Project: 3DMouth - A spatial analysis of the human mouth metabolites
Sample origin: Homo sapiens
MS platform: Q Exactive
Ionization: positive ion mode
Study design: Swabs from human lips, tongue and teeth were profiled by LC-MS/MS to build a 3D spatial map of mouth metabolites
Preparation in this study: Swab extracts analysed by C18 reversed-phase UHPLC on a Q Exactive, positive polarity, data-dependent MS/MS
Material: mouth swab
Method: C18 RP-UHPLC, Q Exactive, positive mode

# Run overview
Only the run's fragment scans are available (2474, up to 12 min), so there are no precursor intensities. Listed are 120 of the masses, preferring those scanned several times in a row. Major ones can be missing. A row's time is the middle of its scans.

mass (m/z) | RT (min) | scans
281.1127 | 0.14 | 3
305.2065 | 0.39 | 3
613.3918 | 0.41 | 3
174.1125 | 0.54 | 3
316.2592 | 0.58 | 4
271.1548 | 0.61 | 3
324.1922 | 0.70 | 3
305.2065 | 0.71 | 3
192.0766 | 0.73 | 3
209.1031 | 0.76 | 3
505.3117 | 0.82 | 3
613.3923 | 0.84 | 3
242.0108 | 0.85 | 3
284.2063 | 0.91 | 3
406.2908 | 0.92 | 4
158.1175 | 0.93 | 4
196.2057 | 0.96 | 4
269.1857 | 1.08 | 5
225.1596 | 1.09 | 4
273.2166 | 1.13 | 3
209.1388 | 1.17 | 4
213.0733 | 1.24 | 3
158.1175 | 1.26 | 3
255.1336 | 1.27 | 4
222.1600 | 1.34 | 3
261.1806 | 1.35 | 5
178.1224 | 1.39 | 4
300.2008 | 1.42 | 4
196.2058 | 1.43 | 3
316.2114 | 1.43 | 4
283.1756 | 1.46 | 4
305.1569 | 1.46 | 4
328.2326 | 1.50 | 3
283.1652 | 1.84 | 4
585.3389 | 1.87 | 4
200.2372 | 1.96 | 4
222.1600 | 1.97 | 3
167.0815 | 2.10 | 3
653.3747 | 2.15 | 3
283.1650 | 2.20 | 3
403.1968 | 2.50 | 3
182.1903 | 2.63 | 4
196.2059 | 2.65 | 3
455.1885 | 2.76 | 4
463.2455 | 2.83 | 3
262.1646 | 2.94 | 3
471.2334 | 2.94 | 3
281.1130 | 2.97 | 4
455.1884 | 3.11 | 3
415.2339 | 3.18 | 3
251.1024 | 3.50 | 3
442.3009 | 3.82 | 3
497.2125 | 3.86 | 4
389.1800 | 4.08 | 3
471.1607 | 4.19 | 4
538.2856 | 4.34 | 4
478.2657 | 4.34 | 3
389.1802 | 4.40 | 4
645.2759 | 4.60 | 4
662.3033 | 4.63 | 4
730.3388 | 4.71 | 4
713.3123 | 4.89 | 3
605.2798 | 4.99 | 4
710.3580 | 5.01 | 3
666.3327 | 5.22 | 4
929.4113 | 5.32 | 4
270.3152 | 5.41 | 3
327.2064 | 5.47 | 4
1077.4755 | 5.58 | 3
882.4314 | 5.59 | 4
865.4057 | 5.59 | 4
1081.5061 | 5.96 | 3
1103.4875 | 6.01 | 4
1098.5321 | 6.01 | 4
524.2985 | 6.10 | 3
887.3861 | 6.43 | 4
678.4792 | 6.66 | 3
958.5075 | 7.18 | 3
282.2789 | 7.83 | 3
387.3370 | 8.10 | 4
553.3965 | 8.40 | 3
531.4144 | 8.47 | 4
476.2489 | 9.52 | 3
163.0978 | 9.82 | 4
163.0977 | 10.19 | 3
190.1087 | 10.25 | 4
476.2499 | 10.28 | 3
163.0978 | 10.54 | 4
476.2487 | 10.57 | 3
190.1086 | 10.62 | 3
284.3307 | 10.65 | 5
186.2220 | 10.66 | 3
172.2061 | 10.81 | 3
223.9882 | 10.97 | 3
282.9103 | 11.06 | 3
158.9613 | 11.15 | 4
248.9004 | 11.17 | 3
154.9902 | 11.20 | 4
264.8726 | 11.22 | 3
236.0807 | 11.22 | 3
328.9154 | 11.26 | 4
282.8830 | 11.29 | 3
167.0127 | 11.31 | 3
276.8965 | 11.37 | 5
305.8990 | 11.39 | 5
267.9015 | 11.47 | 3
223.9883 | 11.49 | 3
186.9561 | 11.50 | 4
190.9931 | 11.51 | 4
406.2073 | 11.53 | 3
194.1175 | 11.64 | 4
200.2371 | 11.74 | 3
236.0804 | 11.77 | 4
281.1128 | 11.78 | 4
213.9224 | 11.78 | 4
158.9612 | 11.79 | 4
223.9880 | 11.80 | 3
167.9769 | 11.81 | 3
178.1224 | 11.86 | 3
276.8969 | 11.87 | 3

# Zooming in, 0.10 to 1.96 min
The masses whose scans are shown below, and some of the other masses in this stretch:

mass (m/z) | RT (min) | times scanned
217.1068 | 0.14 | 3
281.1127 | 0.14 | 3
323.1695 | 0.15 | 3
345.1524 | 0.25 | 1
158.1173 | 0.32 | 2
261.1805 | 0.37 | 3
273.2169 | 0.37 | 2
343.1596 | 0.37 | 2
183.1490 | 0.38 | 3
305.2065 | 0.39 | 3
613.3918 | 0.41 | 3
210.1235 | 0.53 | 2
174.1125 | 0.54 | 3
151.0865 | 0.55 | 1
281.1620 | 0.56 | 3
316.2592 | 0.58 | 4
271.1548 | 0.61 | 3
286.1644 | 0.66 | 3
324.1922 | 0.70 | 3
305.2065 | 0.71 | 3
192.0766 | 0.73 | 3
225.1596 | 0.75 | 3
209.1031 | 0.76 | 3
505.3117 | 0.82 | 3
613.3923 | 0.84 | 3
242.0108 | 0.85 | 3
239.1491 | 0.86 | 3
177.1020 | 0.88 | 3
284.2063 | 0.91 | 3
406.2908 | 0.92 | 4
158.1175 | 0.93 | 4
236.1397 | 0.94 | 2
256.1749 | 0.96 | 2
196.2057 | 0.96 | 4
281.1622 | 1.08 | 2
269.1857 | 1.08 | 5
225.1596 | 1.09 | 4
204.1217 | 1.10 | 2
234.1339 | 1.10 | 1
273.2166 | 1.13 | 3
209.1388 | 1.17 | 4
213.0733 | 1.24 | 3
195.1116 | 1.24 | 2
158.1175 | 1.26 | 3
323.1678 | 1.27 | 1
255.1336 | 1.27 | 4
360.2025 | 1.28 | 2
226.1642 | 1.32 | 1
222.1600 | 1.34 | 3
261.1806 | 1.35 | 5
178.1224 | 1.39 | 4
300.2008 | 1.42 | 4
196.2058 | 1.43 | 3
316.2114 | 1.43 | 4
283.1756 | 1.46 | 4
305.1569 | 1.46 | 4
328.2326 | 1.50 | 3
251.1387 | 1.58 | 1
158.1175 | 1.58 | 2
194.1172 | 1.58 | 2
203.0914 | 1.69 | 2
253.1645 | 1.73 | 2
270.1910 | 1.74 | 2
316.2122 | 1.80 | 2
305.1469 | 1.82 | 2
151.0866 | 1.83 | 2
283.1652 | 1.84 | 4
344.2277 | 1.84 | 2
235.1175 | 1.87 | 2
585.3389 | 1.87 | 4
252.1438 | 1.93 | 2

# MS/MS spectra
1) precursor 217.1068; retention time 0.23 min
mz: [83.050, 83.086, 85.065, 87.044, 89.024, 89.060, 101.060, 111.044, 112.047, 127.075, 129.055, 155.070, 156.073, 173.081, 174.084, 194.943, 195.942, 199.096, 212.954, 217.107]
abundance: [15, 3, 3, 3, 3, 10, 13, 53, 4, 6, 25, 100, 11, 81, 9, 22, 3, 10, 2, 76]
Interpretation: Fragments: 173.081 C8H13O4+, 129.055 C6H9O3+, 111.044 C6H7O2+, 83.050 C5H7O+. The ion is C10H17O5+.

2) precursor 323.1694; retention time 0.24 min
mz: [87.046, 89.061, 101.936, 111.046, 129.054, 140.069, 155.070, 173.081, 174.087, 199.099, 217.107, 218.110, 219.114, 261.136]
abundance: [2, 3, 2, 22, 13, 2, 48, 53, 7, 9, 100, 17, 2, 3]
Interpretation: The ion is C14H27O8+. Class: Fatty Acyls.

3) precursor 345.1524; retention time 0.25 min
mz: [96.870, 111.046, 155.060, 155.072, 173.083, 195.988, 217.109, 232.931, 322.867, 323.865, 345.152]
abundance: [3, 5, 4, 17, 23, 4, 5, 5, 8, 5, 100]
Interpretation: The ion is C14H26NaO8+. Class: Fatty Acyls. Another ion of the same compound would help confirm this.

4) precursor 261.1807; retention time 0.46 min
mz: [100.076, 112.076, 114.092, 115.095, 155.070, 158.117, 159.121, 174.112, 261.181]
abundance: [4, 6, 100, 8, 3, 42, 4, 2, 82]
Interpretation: Peaks explained: 158.117 C8H16NO2+, 114.092 C6H12NO+, 112.076 C6H10NO+. C12H25N2O4+; most likely C12H24N2O4 as [M+H]+. No structure assigned.
Structure candidates for C12H24N2O4 [M+H]+, most likely first: 12% [O-][N+]1(CCOCCN2CCOCC2)CCOCC1 (in silico); 88% not listed

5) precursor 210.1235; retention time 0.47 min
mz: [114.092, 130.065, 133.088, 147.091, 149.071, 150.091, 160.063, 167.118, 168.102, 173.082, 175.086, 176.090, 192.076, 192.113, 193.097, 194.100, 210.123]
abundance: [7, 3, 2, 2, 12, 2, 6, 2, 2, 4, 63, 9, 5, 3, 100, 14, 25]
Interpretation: Peaks explained: 193.097 C10H13N2O2+, 175.086 C10H11N2O+, 149.071 C8H9N2O+. C10H16N3O2+; most likely C10H15N3O2 as [M+H]+. No structure assigned. Class: Benzene and substituted derivatives.

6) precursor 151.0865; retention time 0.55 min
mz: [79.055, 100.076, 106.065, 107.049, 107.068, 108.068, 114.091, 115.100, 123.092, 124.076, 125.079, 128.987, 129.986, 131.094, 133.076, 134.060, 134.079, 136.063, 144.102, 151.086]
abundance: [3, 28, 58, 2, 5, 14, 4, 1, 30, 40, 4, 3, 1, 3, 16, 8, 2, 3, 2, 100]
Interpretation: Fragment formulas: 124.076 C7H10NO+, 123.092 C7H11N2+, 106.065 C7H8N+. C8H11N2O+; most likely C8H10N2O as [M+H]+. No structure assigned.

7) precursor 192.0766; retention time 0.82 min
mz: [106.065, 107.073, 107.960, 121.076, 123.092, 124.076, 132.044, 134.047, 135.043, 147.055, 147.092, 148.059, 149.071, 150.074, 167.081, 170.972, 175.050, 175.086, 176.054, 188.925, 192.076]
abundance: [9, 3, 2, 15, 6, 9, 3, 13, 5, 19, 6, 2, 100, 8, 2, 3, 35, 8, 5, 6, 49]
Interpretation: Fragment formulas: 175.050 C9H7N2O2+, 149.071 C8H9N2O+, 147.055 C8H7N2O+, 124.076 C7H10NO+, 121.076 C7H9N2+, 106.065 C7H8N+. The ion is C9H10N3O2+.

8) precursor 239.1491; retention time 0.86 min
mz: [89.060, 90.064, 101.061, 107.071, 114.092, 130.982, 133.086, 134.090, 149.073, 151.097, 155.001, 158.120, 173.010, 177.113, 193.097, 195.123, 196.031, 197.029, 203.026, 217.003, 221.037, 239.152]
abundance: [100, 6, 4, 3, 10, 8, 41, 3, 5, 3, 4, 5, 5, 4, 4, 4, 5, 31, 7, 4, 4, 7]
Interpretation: Peaks explained: 177.113 C8H17O4+, 133.086 C6H13O3+, 89.060 C4H9O2+. C10H23O6+; most likely C10H22O6 as [M+H]+. No structure assigned.
Structure candidates for C10H22O6 [M+H]+, most likely first: 32% pentaethylene glycol, OCCOCCOCCOCCOCCO; 68% not listed

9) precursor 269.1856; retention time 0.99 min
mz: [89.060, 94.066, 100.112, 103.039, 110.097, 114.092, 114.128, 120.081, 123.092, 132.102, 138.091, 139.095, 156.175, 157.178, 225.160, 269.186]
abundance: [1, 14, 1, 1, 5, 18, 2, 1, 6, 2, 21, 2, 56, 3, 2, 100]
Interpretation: Peaks explained: 156.175 C10H22N+, 138.091 C8H12NO+, 114.092 C6H12NO+, 94.066 C6H8N+. The ion is C14H25N2O3+.

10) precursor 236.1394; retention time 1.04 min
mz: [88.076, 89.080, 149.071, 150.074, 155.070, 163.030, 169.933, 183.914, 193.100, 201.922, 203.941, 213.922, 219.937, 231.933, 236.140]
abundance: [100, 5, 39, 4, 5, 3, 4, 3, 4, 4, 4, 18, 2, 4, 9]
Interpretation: Fragments: 149.071 C8H9N2O+, 88.076 C4H10NO+. C12H18N3O2+; most likely C12H17N3O2 as [M+H]+. No structure assigned.
Structure candidates for C12H17N3O2 [M+H]+, most likely first: 23% N-(3-amino-4-methylphenyl)morpholine-4-carboxamide, Cc1ccc(NC(=O)N2CCOCC2)cc1N; 5% N-(5-amino-2-methylphenyl)morpholine-4-carboxamide, Cc1ccc(N)cc1NC(=O)N1CCOCC1; 72% not listed

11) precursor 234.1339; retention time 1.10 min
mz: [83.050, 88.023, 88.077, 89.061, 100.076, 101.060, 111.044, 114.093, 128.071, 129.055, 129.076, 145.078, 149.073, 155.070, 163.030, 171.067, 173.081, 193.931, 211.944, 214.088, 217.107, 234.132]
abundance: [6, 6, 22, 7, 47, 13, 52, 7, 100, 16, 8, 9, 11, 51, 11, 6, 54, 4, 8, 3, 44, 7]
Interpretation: The ion is C10H20NO5+.

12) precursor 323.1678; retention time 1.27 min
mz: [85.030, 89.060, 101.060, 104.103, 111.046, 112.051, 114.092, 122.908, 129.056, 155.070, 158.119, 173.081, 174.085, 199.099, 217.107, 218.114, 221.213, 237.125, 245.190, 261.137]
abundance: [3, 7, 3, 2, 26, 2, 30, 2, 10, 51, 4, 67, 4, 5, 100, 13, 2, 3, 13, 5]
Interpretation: Fragment formulas: 217.107 C10H17O5+, 173.081 C8H13O4+, 111.046 C6H7O2+. The ion is C14H27O8+. Class: Fatty Acyls.

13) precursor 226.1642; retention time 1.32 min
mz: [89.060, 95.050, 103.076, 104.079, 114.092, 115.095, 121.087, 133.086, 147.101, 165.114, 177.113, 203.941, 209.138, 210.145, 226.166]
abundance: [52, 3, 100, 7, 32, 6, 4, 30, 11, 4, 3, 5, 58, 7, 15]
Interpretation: The ion is C9H24NO5+. Class: Organooxygen compounds.

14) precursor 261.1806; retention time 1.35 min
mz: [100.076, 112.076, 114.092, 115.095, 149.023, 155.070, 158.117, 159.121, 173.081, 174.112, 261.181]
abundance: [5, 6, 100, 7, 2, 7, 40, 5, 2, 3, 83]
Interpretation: Peaks explained: 158.117 C8H16NO2+, 114.092 C6H12NO+, 112.076 C6H10NO+, 100.076 C5H10NO+. C12H25N2O4+; most likely C12H24N2O4 as [M+H]+. No structure assigned.
Structure candidates for C12H24N2O4 [M+H]+, most likely first: 12% [O-][N+]1(CCOCCN2CCOCC2)CCOCC1 (in silico); 88% not listed

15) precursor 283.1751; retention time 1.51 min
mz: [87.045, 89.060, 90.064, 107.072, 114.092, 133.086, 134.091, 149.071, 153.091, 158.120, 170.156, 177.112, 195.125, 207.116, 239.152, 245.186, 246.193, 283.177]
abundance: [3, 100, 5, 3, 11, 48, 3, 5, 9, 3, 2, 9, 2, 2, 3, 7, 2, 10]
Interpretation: Peaks explained: 133.086 C6H13O3+, 89.060 C4H9O2+. Hexaethylene glycol, C12H26O7, [M+H]+, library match (level 2). SMILES OCCOCCOCCOCCOCCOCCO. Compound class: Organic oxygen compounds / Organooxygen compounds.

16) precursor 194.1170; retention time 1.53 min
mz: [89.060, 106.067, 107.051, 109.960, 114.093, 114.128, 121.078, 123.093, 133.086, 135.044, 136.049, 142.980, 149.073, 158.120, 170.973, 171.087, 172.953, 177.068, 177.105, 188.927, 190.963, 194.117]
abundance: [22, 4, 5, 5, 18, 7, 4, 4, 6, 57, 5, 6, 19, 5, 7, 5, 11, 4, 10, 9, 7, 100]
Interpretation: Fragments: 135.044 C8H7O2+, 114.093 C6H12NO+, 107.051 C7H7O+. The ion is C11H16NO2+.

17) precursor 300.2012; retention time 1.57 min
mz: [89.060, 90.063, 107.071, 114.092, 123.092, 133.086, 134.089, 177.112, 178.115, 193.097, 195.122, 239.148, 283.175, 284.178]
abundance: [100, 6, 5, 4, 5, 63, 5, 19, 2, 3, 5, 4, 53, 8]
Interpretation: Comes out with scan 15, and the two masses fit one molecule, C12H26O7, as [M+H]+ there and [M+NH4]+ here. Assigned ions: 283.175 C12H27O7+, 195.122 C8H19O5+, 133.086 C6H13O3+, 89.060 C4H9O2+. Best structure, with high confidence: Hexaethylene glycol, OCCOCCOCCOCCOCCOCCO (C12H26O7, [M+NH4]+). Class: Organooxygen compounds.
Structure candidates for C12H26O7 [M+NH4]+, most likely first: 93% Hexaethylene glycol, OCCOCCOCCOCCOCCOCCO; 7% not listed

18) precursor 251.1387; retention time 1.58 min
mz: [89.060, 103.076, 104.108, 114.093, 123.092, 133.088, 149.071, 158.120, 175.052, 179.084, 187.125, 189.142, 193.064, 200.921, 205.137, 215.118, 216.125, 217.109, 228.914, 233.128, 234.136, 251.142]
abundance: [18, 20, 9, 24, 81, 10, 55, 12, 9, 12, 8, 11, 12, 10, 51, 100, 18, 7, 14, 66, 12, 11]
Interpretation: Fragment formulas: 215.118 C13H15N2O+, 123.092 C7H11N2+. C13H19N2O3+; most likely C13H18N2O3 as [M+H]+. No structure assigned.

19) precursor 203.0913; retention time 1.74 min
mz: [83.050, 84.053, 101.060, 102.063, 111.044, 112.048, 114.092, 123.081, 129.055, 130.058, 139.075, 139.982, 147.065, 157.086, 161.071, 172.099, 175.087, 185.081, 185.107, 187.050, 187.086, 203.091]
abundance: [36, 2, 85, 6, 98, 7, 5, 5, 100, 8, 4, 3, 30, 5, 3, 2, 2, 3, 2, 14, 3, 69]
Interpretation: Fragment formulas: 157.086 C8H13O3+, 147.065 C6H11O4+, 129.055 C6H9O3+, 111.044 C6H7O2+, 101.060 C5H9O2+, 83.050 C5H7O+. C9H15O5+; most likely C9H14O5 as [M+H]+. No structure assigned.
Structure candidates, most likely first: 9% 6-(2,3-dihydroxypropoxy)-6-oxohexanoic acid, O=C(O)CCCCC(=O)OCC(O)CO as [M+H-H2O]+; 3% 6-(oxiran-2-ylmethoxy)-6-oxohexanoic acid, O=C(O)CCCCC(=O)OCC1CO1 as [M+H]+; 3% O=C1CCCCC(=O)OCC(O)CO1 as [M+H]+ (in silico); 85% not listed

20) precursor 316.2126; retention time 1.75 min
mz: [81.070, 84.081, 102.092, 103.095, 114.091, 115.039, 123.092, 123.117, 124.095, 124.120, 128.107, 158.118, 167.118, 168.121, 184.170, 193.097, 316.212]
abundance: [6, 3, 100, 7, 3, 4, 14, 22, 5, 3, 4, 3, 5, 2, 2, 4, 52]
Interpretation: Assigned product ions: 123.117 C9H15+, 102.092 C5H12NO+, 81.070 C6H9+. C16H30NO5+; most likely C16H29NO5 as [M+H]+. No structure assigned. Class: Fatty Acyls.
Structure candidates for C16H29NO5 [M+H]+, most likely first: 11% COC(=O)CCC(=O)OCCN1C(C)(C)CC(O)CC1(C)C; 3% CC1(C)CC(OC(=O)CCCC(=O)O)CC(C)(C)N1CCO (in silico); 3% COC(=O)CCC(=O)OC1CC(C)(C)N(CCO)C(C)(C)C1 (in silico); 83% not listed

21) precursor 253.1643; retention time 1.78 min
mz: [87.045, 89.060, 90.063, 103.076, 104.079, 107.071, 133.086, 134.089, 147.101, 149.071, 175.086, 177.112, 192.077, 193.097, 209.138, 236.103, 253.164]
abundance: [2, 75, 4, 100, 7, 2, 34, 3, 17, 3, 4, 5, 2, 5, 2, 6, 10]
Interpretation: Peaks explained: 133.086 C6H13O3+, 103.076 C5H11O2+, 89.060 C4H9O2+. The ion is C11H25O6+. Class: Organooxygen compounds.

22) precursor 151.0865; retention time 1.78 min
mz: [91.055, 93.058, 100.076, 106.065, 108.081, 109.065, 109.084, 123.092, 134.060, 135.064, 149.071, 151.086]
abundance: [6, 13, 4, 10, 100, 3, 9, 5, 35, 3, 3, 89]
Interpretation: Fragments: 134.060 C8H8NO+, 108.081 C7H10N+, 106.065 C7H8N+, 91.055 C7H7+. C8H11N2O+; most likely C8H10N2O as [M+H]+. No structure assigned. Class: Benzene and substituted derivatives.
Structure candidates for C8H10N2O [M+H]+, most likely first: 16% (4-methylphenyl)urea, Cc1ccc(NC(N)=O)cc1; 5% (3-methylphenyl)urea, Cc1cccc(NC(N)=O)c1; 5% (2-methylphenyl)urea, Cc1ccccc1NC(N)=O; 74% not listed

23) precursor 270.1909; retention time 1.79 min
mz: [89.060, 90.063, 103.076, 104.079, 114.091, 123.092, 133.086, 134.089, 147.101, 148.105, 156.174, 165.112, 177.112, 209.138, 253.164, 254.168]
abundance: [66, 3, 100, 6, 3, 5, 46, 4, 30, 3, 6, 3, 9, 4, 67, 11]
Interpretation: Best structure, with high confidence: 2,5,8,11,14-Pentaoxahexadecan-16-ol, COCCOCCOCCOCCOCCO (C11H24O6, [M+NH4]+). Class: Organooxygen compounds.
Structure candidates for C11H24O6 [M+NH4]+, most likely first: 95% 2,5,8,11,14-Pentaoxahexadecan-16-ol, COCCOCCOCCOCCOCCO; 5% not listed

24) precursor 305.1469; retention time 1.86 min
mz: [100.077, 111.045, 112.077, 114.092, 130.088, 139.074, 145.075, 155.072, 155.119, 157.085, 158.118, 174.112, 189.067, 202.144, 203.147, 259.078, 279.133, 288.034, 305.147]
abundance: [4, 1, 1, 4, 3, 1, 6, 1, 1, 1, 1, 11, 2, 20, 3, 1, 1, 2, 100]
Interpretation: C14H22N2NaO4+; most likely C14H22N2O4 as [M+Na]+. No structure assigned. Class: Benzene and substituted derivatives. Another ion of the same compound would help confirm this.

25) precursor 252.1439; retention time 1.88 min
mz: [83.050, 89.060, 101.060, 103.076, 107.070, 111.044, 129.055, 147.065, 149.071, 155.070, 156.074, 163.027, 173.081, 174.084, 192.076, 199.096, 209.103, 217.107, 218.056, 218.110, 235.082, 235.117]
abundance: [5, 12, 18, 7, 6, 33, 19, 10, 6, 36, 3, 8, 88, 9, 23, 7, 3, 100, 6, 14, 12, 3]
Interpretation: Mass differences fit H2O + NH3 to 217.107. Tentatively 6-[2-(2-hydroxyethoxy)ethoxy]-6-oxohexanoic acid, O=C(O)CCCCC(=O)OCCOCCO or a related isomer (C10H18O6, [M+NH4]+).
Structure candidates for C10H18O6 [M+NH4]+, most likely first: 41% 6-[2-(2-hydroxyethoxy)ethoxy]-6-oxohexanoic acid, O=C(O)CCCCC(=O)OCCOCCO; 22% bis(2-hydroxyethyl) hexanedioate, O=C(CCCCC(=O)OCCO)OCCO; 4% bis(2-hydroxyethyl) 3-methylpentanedioate, CC(CC(=O)OCCO)CC(=O)OCCO; 33% not listed

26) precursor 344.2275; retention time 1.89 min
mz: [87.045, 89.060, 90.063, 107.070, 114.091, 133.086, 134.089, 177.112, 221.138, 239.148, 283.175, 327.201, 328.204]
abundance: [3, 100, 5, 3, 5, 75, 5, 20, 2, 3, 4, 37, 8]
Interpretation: Assigned product ions: 327.201 C14H31O8+, 133.086 C6H13O3+, 89.060 C4H9O2+. Best structure, with high confidence: heptaethylene glycol, OCCOCCOCCOCCOCCOCCOCCO (C14H30O8, [M+NH4]+). Class: Organooxygen compounds.
Structure candidates for C14H30O8 [M+NH4]+, most likely first: 96% heptaethylene glycol, OCCOCCOCCOCCOCCOCCOCCO; 4% not listed

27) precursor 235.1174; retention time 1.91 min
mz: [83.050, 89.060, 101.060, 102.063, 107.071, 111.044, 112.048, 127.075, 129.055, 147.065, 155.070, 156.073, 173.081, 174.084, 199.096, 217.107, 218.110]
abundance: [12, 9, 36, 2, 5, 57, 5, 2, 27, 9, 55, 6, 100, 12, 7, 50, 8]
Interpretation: Appears at about the same time as scan 25, and together they fit one molecule, C10H18O6, as [M+NH4]+ there and [M+H]+ here. So this ion is probably C10H19O6+.
Structure candidates for C10H18O6 [M+H]+, most likely first: 52% 6-[2-(2-hydroxyethoxy)ethoxy]-6-oxohexanoic acid, O=C(O)CCCCC(=O)OCCOCCO; 18% bis(2-hydroxyethyl) hexanedioate, O=C(CCCCC(=O)OCCO)OCCO; 30% not listed

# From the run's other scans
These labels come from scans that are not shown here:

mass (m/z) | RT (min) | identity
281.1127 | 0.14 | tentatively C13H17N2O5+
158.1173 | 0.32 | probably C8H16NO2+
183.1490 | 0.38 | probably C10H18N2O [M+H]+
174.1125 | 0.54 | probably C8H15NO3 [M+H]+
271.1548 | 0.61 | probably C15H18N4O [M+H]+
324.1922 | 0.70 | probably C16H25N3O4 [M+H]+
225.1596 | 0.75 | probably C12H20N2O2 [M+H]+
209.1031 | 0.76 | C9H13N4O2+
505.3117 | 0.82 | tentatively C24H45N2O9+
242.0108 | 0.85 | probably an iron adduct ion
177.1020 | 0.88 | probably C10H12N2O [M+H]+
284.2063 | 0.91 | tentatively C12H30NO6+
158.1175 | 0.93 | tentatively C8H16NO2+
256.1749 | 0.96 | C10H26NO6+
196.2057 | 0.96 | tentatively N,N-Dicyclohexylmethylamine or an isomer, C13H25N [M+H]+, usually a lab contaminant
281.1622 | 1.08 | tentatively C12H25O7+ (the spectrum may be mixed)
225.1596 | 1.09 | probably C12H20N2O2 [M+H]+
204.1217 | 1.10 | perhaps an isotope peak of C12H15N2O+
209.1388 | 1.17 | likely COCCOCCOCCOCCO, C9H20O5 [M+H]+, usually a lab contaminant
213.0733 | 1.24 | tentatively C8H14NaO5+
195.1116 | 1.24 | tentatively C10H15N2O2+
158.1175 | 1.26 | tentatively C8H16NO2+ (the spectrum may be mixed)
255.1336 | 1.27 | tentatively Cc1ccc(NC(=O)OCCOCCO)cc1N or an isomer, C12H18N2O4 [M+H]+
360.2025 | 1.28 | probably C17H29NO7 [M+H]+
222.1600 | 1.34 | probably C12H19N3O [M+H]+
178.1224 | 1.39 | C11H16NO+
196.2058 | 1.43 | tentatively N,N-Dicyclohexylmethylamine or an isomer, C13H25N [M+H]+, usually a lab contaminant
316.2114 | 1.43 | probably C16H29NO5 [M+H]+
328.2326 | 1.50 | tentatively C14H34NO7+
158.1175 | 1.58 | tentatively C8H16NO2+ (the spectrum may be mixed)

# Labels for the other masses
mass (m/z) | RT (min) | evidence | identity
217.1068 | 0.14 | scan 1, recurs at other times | C10H17O5+ (perhaps background, or a peak's tail)
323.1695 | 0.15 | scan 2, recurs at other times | C14H27O8+ (perhaps background, or a peak's tail)
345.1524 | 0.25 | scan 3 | probably C14H26NaO8+
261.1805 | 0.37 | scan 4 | probably C12H24N2O4 [M+H]+
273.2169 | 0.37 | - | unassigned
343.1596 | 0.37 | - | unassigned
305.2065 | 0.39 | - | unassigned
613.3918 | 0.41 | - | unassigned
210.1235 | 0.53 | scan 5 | probably C10H15N3O2 [M+H]+
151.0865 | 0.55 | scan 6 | probably C8H10N2O [M+H]+
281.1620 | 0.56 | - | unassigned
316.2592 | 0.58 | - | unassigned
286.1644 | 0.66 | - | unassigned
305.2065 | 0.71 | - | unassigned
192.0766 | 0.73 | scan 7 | C9H10N3O2+
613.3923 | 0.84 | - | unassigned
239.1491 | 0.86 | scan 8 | probably C10H22O6 [M+H]+
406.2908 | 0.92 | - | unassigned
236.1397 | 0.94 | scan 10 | probably C12H17N3O2 [M+H]+
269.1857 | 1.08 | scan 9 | C14H25N2O3+
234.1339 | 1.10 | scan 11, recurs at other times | C10H20NO5+ (perhaps background, or a peak's tail)
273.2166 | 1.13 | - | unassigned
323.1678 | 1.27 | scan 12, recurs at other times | C14H27O8+ (perhaps background, or a peak's tail)
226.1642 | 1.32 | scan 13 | C9H24NO5+, in a PEG-type series, so probably a contaminant
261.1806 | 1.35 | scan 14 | probably C12H24N2O4 [M+H]+
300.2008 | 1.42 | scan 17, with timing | probably [M+NH4]+ of the molecule that gives 283.1756 (putatively Hexaethylene glycol), usually a lab contaminant
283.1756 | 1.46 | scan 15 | putatively Hexaethylene glycol, C12H26O7 [M+H]+, usually a lab contaminant
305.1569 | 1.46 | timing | probably [M+Na]+ of the molecule that gives 283.1756 (putatively Hexaethylene glycol), usually a lab contaminant
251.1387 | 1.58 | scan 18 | probably C13H18N2O3 [M+H]+
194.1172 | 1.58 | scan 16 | C11H16NO2+
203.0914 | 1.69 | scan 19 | probably C9H14O5 [M+H]+
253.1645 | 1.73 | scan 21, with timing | probably [M+H]+ of the molecule that gives 270.1910 (2,5,8,11,14-Pentaoxahexadecan-16-ol), usually a lab contaminant
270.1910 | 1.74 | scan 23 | 2,5,8,11,14-Pentaoxahexadecan-16-ol, C11H24O6 [M+NH4]+, usually a lab contaminant
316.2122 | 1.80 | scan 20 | probably C16H29NO5 [M+H]+
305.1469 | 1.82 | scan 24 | probably C14H22N2O4 [M+Na]+
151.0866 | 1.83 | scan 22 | probably C8H10N2O [M+H]+
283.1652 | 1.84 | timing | probably [M+H]+ of the molecule that gives 305.1469 (C14H22N2O4)
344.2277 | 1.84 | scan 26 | heptaethylene glycol, C14H30O8 [M+NH4]+, usually a lab contaminant
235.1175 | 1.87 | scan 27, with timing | probably [M+H]+ of the molecule that gives 252.1438 (C10H18O6), usually a lab contaminant
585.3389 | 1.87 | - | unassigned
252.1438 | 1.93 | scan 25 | tentatively 6-[2-(2-hydroxyethoxy)ethoxy]-6-oxohexanoic acid or an isomer, C10H18O6 [M+NH4]+, usually a lab contaminant

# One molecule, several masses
- At 1.46 min, 3 masses probably come from one molecule, putatively Hexaethylene glycol (C12H26O7), usually a lab contaminant: 283.1756 [M+H]+, 305.1569 [M+Na]+ and 300.2008 [M+NH4]+.
- At 1.74 min, 2 masses probably come from one molecule, 2,5,8,11,14-Pentaoxahexadecan-16-ol (C11H24O6), usually a lab contaminant: 270.1910 [M+NH4]+ and 253.1645 [M+H]+.
- At 1.82 min, 2 masses probably come from one molecule, C14H22N2O4: 305.1469 [M+Na]+ and 283.1652 [M+H]+.
- At 1.93 min, 2 masses probably come from one molecule, tentatively 6-[2-(2-hydroxyethoxy)ethoxy]-6-oxohexanoic acid or an isomer (C10H18O6), usually a lab contaminant: 252.1438 [M+NH4]+ and 235.1175 [M+H]+.